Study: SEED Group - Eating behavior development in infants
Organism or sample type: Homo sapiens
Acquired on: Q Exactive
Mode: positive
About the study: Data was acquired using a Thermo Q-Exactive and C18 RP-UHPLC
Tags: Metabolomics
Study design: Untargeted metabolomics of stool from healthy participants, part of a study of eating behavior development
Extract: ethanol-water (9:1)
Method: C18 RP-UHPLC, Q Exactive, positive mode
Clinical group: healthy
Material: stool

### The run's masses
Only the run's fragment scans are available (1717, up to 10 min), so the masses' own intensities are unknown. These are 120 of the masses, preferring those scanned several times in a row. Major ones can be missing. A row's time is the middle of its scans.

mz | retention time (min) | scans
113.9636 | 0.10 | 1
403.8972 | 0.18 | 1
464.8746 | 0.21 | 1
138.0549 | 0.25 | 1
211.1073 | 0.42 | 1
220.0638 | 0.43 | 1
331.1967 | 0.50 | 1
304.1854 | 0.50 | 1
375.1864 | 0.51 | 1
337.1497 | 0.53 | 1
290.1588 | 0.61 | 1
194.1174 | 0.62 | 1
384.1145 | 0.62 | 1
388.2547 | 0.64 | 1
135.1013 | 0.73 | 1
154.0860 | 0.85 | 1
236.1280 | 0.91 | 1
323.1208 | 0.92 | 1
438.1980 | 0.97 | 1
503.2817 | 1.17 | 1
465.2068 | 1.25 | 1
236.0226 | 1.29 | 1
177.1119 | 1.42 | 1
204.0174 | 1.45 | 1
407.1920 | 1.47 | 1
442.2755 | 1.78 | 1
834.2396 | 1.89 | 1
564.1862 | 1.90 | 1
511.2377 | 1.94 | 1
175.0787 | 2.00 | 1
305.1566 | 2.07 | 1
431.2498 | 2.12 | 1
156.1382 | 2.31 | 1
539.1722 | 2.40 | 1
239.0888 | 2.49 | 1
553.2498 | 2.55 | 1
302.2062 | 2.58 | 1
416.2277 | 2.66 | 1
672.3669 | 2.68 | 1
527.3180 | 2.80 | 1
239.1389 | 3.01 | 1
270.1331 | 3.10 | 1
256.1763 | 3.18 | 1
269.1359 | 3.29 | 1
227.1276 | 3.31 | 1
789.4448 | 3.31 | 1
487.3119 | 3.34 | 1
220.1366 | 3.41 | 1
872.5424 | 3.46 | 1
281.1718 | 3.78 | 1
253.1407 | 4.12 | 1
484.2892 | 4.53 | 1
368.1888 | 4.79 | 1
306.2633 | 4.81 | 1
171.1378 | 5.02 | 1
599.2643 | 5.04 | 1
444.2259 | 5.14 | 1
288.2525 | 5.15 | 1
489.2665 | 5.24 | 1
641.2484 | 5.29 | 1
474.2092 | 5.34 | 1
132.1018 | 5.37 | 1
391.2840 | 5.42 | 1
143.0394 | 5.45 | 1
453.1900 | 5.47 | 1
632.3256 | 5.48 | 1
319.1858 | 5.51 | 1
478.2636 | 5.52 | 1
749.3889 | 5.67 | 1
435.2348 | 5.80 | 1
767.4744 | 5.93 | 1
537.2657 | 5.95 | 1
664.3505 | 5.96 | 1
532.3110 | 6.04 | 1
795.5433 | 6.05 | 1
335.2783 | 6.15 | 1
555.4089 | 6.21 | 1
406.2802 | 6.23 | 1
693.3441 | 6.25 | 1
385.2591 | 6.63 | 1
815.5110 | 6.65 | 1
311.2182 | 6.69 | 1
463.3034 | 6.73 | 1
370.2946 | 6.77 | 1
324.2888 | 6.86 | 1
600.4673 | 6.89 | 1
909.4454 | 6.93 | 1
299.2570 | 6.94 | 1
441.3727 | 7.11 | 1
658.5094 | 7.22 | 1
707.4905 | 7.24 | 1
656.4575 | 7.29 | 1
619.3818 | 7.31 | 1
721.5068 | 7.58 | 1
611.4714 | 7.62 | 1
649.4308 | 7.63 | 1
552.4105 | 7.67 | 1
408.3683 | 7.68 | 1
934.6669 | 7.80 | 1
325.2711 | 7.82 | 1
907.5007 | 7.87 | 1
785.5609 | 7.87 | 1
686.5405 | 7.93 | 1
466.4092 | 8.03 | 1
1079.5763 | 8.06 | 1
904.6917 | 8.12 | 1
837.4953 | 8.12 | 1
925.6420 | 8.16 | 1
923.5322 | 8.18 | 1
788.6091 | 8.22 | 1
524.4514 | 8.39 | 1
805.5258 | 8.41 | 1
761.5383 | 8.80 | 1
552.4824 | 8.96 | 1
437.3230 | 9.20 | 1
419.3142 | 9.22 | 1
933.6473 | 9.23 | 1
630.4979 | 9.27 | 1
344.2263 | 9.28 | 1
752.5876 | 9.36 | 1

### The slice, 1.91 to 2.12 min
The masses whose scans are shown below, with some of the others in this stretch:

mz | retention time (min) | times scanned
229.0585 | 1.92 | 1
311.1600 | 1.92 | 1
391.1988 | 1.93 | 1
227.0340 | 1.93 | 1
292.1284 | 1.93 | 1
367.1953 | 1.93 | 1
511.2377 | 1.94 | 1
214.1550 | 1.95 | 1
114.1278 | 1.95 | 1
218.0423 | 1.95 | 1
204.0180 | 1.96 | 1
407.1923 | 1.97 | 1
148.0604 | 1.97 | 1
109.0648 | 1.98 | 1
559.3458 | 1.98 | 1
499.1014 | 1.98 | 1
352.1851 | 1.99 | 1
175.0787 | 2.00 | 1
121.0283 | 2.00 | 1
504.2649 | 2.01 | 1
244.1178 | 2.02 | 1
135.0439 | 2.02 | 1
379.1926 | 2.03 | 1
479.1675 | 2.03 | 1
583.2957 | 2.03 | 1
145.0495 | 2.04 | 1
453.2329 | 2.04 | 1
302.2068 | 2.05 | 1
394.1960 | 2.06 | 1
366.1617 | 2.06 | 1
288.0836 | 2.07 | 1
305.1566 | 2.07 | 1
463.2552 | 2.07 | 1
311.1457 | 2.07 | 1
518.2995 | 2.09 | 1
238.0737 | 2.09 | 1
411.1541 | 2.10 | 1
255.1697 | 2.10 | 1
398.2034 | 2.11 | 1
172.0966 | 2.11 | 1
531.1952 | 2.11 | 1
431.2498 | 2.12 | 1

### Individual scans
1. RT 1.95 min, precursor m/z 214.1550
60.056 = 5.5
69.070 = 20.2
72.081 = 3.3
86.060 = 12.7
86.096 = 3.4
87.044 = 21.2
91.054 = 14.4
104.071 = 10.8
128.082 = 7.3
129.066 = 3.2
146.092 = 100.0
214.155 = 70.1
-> Likely formula C10H19N3O2 ([M+H]+, ion C10H20N3O2+). Estimated probability 0.97.
Candidates for C10H19N3O2 [M+H]+, with the chance of each: 0.21 CC(C)=CCNC(N)=NCCCC(=O)O; 0.10 N-(3-carboxypropyl)-N-(3-methyl-2-butenyl) guanidine, CC(C)=CCN(CCCC(=O)O)C(=N)N; 0.06 CC(C)=CCOC(=O)CCCN=C(N)N (in silico); 0.63 not listed
Peak assignments: 69.070: C5H9+; 86.060: C4H8NO+; 87.044: C4H7O2+; 91.054: C7H7+; 104.071: C4H10NO2+; 128.082: C5H10N3O+ (loss of C5H10O); 146.092: C5H12N3O2+ (loss of C5H8); 214.155: precursor

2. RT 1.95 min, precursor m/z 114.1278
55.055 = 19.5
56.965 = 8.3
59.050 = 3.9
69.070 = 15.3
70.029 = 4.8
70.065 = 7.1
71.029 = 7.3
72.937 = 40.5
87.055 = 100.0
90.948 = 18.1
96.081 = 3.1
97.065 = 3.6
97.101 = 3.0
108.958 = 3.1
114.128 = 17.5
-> Tentative composition C7H16N+. Much of the strong signal is not assigned to this ion.

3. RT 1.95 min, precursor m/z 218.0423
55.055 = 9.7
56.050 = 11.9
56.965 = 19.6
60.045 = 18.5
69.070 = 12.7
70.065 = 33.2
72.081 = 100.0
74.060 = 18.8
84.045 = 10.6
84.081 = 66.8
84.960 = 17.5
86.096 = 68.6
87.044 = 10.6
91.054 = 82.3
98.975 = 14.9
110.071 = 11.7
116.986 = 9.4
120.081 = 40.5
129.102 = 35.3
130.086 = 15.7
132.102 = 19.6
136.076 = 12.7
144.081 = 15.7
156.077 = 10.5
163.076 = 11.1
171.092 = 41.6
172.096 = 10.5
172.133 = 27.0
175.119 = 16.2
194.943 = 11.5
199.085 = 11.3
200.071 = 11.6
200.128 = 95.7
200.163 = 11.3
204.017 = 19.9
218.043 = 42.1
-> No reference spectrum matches. Formula: undetermined. Low-mass fragments fit 110.071 C5H8N3+, 91.054 C7H7+, 87.044 C4H7O2+, 84.045 C4H6NO+, 74.060 C3H8NO+, 60.045 C2H6NO+, 56.050 C3H6N+, 55.055 C4H7+. Possible markers: 91.054 (benzyl or tropylium).

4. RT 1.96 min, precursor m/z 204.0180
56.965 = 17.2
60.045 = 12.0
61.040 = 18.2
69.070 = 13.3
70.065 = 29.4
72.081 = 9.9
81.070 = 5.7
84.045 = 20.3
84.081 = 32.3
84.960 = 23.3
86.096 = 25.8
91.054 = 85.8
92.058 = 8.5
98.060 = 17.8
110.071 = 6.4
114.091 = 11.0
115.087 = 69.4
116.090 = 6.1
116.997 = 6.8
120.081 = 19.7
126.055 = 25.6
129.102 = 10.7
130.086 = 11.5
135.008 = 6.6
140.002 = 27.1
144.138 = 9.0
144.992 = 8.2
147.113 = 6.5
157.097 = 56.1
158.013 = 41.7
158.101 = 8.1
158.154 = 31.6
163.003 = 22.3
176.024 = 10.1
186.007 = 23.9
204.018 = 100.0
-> Likely calcium adduct ion: CaC5H10NO5+. Estimated probability 0.57.

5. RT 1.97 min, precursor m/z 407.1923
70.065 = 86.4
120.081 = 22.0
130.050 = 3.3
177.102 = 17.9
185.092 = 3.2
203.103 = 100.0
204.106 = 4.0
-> Likely formula C19H26N4O6 ([M+H]+, ion C19H27N4O6+). Estimated probability 1.00. Likely class: Polypeptides.
Candidates for C19H26N4O6 [M+H]+, with the chance of each: 0.22 NCC(=O)NC(Cc1ccccc1)C(=O)N1CCCC1C(=O)NC(CO)C(=O)O (in silico); 0.78 not listed
Peak assignments: 70.065: C4H8N+; 120.081: C8H10N+; 177.102: C10H13N2O+; 203.103: C8H15N2O4+

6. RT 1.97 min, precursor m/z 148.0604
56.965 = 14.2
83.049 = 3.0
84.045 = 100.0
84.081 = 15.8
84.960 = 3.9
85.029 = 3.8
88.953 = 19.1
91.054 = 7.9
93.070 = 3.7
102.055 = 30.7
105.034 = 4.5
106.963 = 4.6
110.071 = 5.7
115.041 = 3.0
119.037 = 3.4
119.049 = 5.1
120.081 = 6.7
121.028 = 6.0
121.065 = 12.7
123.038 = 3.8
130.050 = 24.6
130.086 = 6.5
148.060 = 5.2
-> Likely formula C5H9NO4 ([M+H]+, ion C5H10NO4+). Estimated probability 0.84. Likely class: Carboxylic acids and derivatives.
Candidates for C5H9NO4 [M+H]+, with the chance of each: 0.35 glutamic acid, NC(CCC(=O)O)C(=O)O; 0.17 4-Hydroxyglutamate semialdehyde, NC(CC(O)C=O)C(=O)O; 0.48 not listed
Peak assignments: 84.045: C4H6NO+ (loss of CH2O2 + H2O); 102.055: C4H8NO2+ (loss of CH2O2); 130.050: C5H8NO3+ (loss of H2O); 148.060: precursor

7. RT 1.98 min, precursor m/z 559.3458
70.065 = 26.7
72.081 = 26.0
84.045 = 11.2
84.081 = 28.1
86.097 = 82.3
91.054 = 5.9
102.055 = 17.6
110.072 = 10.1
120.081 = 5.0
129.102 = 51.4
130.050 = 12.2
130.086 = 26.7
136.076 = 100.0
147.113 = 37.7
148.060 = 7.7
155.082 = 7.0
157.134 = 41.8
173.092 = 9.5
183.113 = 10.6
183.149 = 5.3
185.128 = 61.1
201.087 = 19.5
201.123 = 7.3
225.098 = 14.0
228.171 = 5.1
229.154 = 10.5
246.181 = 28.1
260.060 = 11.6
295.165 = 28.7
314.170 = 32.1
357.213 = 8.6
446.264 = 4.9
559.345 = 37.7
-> Tentative composition C25H47N6O8+. The call may need more than this one scan. Estimated probability 0.66.
Peak assignments: 70.065: C4H8N+; 72.081: C4H10N+; 84.045: C4H6NO+; 84.081: C5H10N+; 86.097: C5H12N+; 91.054: C7H7+; 102.055: C4H8NO2+; 110.072: C5H8N3+; 120.081: C8H10N+; 129.102: C6H13N2O+; 130.050: C5H8NO3+; 130.086: C6H12NO2+; 136.076: C8H10NO+; 147.113: C6H15N2O2+; 148.060: C5H10NO4+; 155.082: C7H11N2O2+; 157.134: C8H17N2O+; 173.092: C7H13N2O3+; 183.113: C9H15N2O2+; 183.149: C10H19N2O+; 185.128: C9H17N2O2+; 201.087: C8H13N2O4+; 201.123: C9H17N2O3+; 225.098: C9H13N4O3+; 228.171: C11H22N3O2+; 229.154: C11H21N2O3+; 246.181: C11H24N3O3+; 295.165: C15H23N2O4+; 314.170: C14H24N3O5+; 357.213: C16H29N4O5+; 446.264: C24H36N3O5+; 559.345: precursor

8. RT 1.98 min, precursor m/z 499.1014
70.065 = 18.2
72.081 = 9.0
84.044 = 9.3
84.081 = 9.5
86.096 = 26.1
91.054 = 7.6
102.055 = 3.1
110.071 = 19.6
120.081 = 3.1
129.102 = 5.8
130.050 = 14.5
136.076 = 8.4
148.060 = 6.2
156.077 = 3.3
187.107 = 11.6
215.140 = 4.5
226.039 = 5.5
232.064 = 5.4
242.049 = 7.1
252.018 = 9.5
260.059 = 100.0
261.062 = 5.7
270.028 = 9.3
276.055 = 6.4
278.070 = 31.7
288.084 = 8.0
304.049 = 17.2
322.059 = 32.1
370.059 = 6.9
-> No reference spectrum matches. Candidate ion formulas, none certain: C20H23N2O11S+, score 0.19. Low-mass fragments fit 136.076 C8H10NO+, 130.050 C5H8NO3+, 129.102 C6H13N2O+, 110.071 C5H8N3+, 91.054 C7H7+, 86.096 C5H12N+, 84.081 C5H10N+, 84.044 C4H6NO+, 72.081 C4H10N+, 70.065 C4H8N+. Possible markers: 110.071 (histidine immonium), 86.096 (leucine or isoleucine immonium), 70.065 (proline immonium).

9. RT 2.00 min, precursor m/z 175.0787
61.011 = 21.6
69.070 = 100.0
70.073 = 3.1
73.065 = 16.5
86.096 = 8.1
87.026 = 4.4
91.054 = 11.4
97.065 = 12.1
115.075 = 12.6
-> Ion formula C8H15O2S+; adduct and structure open. Estimated probability 0.94.
Peak assignments: 61.011: C2H5S+; 69.070: C5H9+; 73.065: C4H9O+; 87.026: C4H7S+ (loss of C4H8O2); 91.054: C7H7+; 97.065: C6H9O+ (loss of C2H6OS); 115.075: C6H11O2+ (loss of C2H4S)

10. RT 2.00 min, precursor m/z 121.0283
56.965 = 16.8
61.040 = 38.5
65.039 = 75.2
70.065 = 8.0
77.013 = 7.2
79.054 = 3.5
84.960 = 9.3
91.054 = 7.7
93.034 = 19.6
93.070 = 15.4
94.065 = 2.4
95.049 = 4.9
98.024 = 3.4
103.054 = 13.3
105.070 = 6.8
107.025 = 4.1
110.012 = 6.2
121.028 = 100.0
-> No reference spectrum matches. Formula: undetermined. Precursor loses CO to 93.034. Low-mass fragments fit 93.034 C6H5O+, 70.065 C4H8N+, 65.039 C5H5+.

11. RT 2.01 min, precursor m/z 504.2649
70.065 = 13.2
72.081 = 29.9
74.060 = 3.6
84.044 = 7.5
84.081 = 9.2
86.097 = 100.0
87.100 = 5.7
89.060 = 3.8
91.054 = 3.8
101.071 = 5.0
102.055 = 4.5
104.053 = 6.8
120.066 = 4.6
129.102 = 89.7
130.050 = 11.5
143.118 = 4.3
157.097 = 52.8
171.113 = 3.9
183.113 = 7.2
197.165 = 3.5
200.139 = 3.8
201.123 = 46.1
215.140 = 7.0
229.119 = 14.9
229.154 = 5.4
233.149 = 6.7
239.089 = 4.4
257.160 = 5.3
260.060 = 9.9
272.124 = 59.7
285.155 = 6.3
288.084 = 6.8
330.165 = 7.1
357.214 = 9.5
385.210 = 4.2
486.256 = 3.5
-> Likely formula C21H37N5O9 ([M+H]+, ion C21H38N5O9+). Estimated probability 0.97.
Candidates for C21H37N5O9 [M+H]+, with the chance of each: 0.11 CC(C)CC(NC(=O)C(CC(=O)O)NC(=O)CNC(=O)C(N)C(C)C)C(=O)NC(C(=O)O)C(C)O (in silico); 0.89 not listed
Peak assignments: 70.065: C4H8N+; 72.081: C4H10N+; 84.044: C4H6NO+; 84.081: C5H10N+; 86.097: C5H12N+; 101.071: C4H9N2O+; 102.055: C4H8NO2+; 120.066: C4H10NO3+; 129.102: C6H13N2O+; 130.050: C5H8NO3+; 143.118: C7H15N2O+; 157.097: C7H13N2O2+; 183.113: C9H15N2O2+; 201.123: C9H17N2O3+; 215.140: C10H19N2O3+; 229.119: C10H17N2O4+; 229.154: C11H21N2O3+; 233.149: C10H21N2O4+; 257.160: C11H21N4O3+; 272.124: C11H18N3O5+; 330.165: C14H24N3O6+; 357.214: C16H29N4O5+

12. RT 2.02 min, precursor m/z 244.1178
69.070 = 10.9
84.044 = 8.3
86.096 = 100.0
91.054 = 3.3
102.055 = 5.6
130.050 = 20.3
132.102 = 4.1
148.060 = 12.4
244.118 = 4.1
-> Likely formula C11H17NO5 ([M+H]+, ion C11H18NO5+). Estimated probability 0.79. Likely class: Carboxylic acids and derivatives.
Candidates for C11H17NO5 [M+H]+, with the chance of each: 0.11 2-(hex-2-enoylamino)pentanedioic acid, CCCC=CC(=O)NC(CCC(=O)O)C(=O)O (in silico); 0.89 not listed
Peak assignments: 69.070: C5H9+; 84.044: C4H6NO+; 86.096: C5H12N+; 102.055: C4H8NO2+; 130.050: C5H8NO3+; 132.102: C6H14NO2+; 148.060: C5H10NO4+ (loss of C6H8O); 244.118: precursor

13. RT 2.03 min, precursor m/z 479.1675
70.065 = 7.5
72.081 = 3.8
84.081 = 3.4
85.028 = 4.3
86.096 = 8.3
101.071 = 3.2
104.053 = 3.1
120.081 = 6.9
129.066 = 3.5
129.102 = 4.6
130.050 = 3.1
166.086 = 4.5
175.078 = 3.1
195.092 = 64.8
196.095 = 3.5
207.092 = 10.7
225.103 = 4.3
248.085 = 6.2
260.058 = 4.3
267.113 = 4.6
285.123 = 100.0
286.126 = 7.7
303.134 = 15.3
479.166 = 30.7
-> Likely formula C22H26N2O10 ([M+H]+, ion C22H27N2O10+). Estimated probability 0.90.
Candidates for C22H26N2O10 [M+H]+, with the chance of each: 0.14 O=C(O)C1OC(OC(CC(O)C(O)CO)c2nccc3c2[nH]c2ccccc23)C(O)C(O)C1O (in silico); 0.06 O=C(O)C1OC(OC(CC(O)c2nccc3c2[nH]c2ccccc23)C(O)CO)C(O)C(O)C1O (in silico); 0.80 not listed
Peak assignments: 70.065: C4H8N+; 85.028: C4H5O2+; 86.096: C5H12N+; 120.081: C8H10N+; 129.102: C6H13N2O+; 166.086: C9H12NO2+; 195.092: C13H11N2+; 207.092: C14H11N2+; 225.103: C14H13N2O+; 267.113: C16H15N2O2+; 285.123: C16H17N2O3+; 303.134: C16H19N2O4+; 479.166: precursor

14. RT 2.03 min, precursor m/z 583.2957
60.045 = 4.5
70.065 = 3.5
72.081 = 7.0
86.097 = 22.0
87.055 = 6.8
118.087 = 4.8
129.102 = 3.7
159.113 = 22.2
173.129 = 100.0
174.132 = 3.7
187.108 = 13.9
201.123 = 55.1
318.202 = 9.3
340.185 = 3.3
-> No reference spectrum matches. Formula: undetermined. Low-mass fragments fit 173.129 C8H17N2O2+, 159.113 C7H15N2O2+, 87.055 C3H7N2O+, 86.097 C5H12N+, 72.081 C4H10N+. Possible markers: 86.097 (leucine or isoleucine immonium).

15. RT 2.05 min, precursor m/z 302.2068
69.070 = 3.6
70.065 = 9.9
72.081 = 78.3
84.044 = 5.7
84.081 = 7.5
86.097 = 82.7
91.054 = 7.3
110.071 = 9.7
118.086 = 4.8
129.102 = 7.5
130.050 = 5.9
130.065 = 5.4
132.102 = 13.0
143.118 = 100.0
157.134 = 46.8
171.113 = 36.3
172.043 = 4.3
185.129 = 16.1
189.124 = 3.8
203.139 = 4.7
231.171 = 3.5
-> Likely formula C14H27N3O4 ([M+H]+, ion C14H28N3O4+). Estimated probability 0.97.
Candidates for C14H27N3O4 [M+H]+, with the chance of each: 0.17 Ala-Val-Ile, CCC(C)C(NC(=O)C(NC(=O)C(C)N)C(C)C)C(=O)O; 0.12 Ala-Val-Leu, CC(C)CC(NC(=O)C(NC(=O)C(C)N)C(C)C)C(=O)O; 0.71 not listed
Peak assignments: 70.065: C4H8N+; 72.081: C4H10N+; 84.044: C4H6NO+; 84.081: C5H10N+; 86.097: C5H12N+; 91.054: C7H7+; 110.071: C5H8N3+; 118.086: C5H12NO2+; 129.102: C6H13N2O+; 130.050: C5H8NO3+; 130.065: C9H8N+; 132.102: C6H14NO2+; 143.118: C7H15N2O+; 157.134: C8H17N2O+; 171.113: C8H15N2O2+; 185.129: C9H17N2O2+; 203.139: C9H19N2O3+ (loss of C5H9NO)

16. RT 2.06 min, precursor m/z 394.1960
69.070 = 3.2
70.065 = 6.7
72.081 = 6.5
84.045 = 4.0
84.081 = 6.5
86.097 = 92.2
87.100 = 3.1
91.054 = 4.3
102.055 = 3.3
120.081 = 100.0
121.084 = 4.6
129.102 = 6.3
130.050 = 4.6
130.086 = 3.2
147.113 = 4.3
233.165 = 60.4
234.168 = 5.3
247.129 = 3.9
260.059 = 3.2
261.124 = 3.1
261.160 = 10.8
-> Likely formula C19H27N3O6 ([M+H]+, ion C19H28N3O6+). Estimated probability 0.97. Likely class: Carboxylic acids and derivatives.
Candidates for C19H27N3O6 [M+H]+, with the chance of each: 0.51 Ile-Phe-Asp, CCC(C)C(N)C(=O)NC(Cc1ccccc1)C(=O)NC(CC(=O)O)C(=O)O; 0.09 Leu-Phe-Asp, CC(C)CC(N)C(=O)NC(Cc1ccccc1)C(=O)NC(CC(=O)O)C(=O)O; 0.40 not listed
Peak assignments: 70.065: C4H8N+; 72.081: C4H10N+; 84.045: C4H6NO+; 84.081: C5H10N+; 86.097: C5H12N+; 91.054: C7H7+; 120.081: C8H10N+; 129.102: C6H13N2O+; 130.050: C5H8NO3+; 147.113: C6H15N2O2+; 233.165: C14H21N2O+; 261.160: C15H21N2O2+

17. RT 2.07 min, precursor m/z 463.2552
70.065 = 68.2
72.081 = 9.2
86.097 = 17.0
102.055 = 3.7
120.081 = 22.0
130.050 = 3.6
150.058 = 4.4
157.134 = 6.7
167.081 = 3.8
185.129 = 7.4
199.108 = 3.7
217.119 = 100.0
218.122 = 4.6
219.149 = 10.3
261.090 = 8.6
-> Likely formula C23H34N4O6 ([M+H]+, ion C23H35N4O6+). Estimated probability 0.97.
Candidates for C23H34N4O6 [M+H]+, with the chance of each: 0.17 CC(C)C(NC(=O)C(N)Cc1ccccc1)C(=O)N1CCCC1C(=O)NC(C(=O)O)C(C)O (in silico); 0.04 CC(C)C(N)C(=O)NC(Cc1ccccc1)C(=O)N1CCCC1C(=O)NC(C(=O)O)C(C)O (in silico); 0.79 not listed
Peak assignments: 70.065: C4H8N+; 72.081: C4H10N+; 86.097: C5H12N+; 120.081: C8H10N+; 157.134: C8H17N2O+; 185.129: C9H17N2O2+; 217.119: C9H17N2O4+; 219.149: C13H19N2O+

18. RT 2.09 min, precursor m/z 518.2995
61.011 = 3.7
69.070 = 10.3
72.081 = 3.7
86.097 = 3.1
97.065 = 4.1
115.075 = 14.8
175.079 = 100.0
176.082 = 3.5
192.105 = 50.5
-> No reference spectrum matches. Formula: undetermined. Low-mass fragments fit 115.075 C6H11O2+, 69.070 C5H9+.

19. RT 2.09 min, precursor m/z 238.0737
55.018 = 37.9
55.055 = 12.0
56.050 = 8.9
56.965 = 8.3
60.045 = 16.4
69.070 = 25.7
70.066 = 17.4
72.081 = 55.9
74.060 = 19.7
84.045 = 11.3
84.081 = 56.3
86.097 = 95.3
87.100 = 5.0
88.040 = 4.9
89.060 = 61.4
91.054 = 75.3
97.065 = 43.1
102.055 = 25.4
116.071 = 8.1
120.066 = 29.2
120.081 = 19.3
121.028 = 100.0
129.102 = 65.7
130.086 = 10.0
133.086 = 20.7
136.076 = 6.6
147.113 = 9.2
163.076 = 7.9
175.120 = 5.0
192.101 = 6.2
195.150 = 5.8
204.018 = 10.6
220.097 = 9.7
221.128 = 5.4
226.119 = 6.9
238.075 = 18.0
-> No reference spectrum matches. Candidate ion formulas, none certain: C8H16NO5S+, score 0.65. The first would be C8H15NO5S as [M+H]+. Under C8H16NO5S+: assigned product ions: 136.076 C8H10NO+, 130.086 C6H12NO2+, 121.028 C7H5O2+, 120.081 C8H10N+, 120.066 C4H10NO3+, 116.071 C5H10NO2+, 102.055 C4H8NO2+, 97.065 C6H9O+, 91.054 C7H7+, 89.060 C4H9O2+, 88.040 C3H6NO2+, 86.097 C5H12N+, 84.081 C5H10N+, 84.045 C4H6NO+, 74.060 C3H8NO+, 72.081 C4H10N+, 70.066 C4H8N+, 69.070 C5H9+, 60.045 C2H6NO+, 56.050 C3H6N+, 55.055 C4H7+, 55.018 C3H3O+.

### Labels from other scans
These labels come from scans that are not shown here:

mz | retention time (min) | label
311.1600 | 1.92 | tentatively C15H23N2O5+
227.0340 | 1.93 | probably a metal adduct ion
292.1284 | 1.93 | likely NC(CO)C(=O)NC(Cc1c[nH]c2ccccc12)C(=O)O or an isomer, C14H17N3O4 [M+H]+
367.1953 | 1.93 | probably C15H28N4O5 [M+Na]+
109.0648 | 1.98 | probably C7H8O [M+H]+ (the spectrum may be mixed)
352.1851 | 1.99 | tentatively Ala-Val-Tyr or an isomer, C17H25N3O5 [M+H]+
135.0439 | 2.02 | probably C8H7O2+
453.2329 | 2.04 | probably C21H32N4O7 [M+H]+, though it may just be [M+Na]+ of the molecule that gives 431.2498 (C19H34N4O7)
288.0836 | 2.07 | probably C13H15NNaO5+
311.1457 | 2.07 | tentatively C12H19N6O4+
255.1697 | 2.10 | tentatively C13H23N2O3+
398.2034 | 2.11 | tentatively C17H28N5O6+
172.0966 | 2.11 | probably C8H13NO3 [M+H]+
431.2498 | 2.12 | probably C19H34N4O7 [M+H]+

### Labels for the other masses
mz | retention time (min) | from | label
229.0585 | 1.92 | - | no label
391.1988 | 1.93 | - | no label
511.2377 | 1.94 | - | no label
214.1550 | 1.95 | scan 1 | probably C10H19N3O2 [M+H]+
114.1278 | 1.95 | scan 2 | tentatively C7H16N+ (the spectrum may be mixed)
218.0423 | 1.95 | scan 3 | no label
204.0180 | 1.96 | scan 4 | probably a calcium adduct ion
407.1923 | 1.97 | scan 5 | probably C19H26N4O6 [M+H]+
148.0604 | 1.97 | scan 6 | probably C5H9NO4 [M+H]+
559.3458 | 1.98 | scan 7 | tentatively C25H47N6O8+
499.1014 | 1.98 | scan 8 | no label
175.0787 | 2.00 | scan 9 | C8H15O2S+
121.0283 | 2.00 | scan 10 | no label
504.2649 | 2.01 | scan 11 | probably C21H37N5O9 [M+H]+
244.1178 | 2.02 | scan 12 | probably C11H17NO5 [M+H]+
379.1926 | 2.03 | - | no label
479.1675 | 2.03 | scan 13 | probably C22H26N2O10 [M+H]+
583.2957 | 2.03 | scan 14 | no label
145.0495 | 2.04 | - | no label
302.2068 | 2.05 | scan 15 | probably C14H27N3O4 [M+H]+
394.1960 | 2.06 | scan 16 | probably C19H27N3O6 [M+H]+
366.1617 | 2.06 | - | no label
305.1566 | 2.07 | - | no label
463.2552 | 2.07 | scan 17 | probably C23H34N4O6 [M+H]+
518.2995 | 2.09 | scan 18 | no label
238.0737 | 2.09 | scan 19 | no label
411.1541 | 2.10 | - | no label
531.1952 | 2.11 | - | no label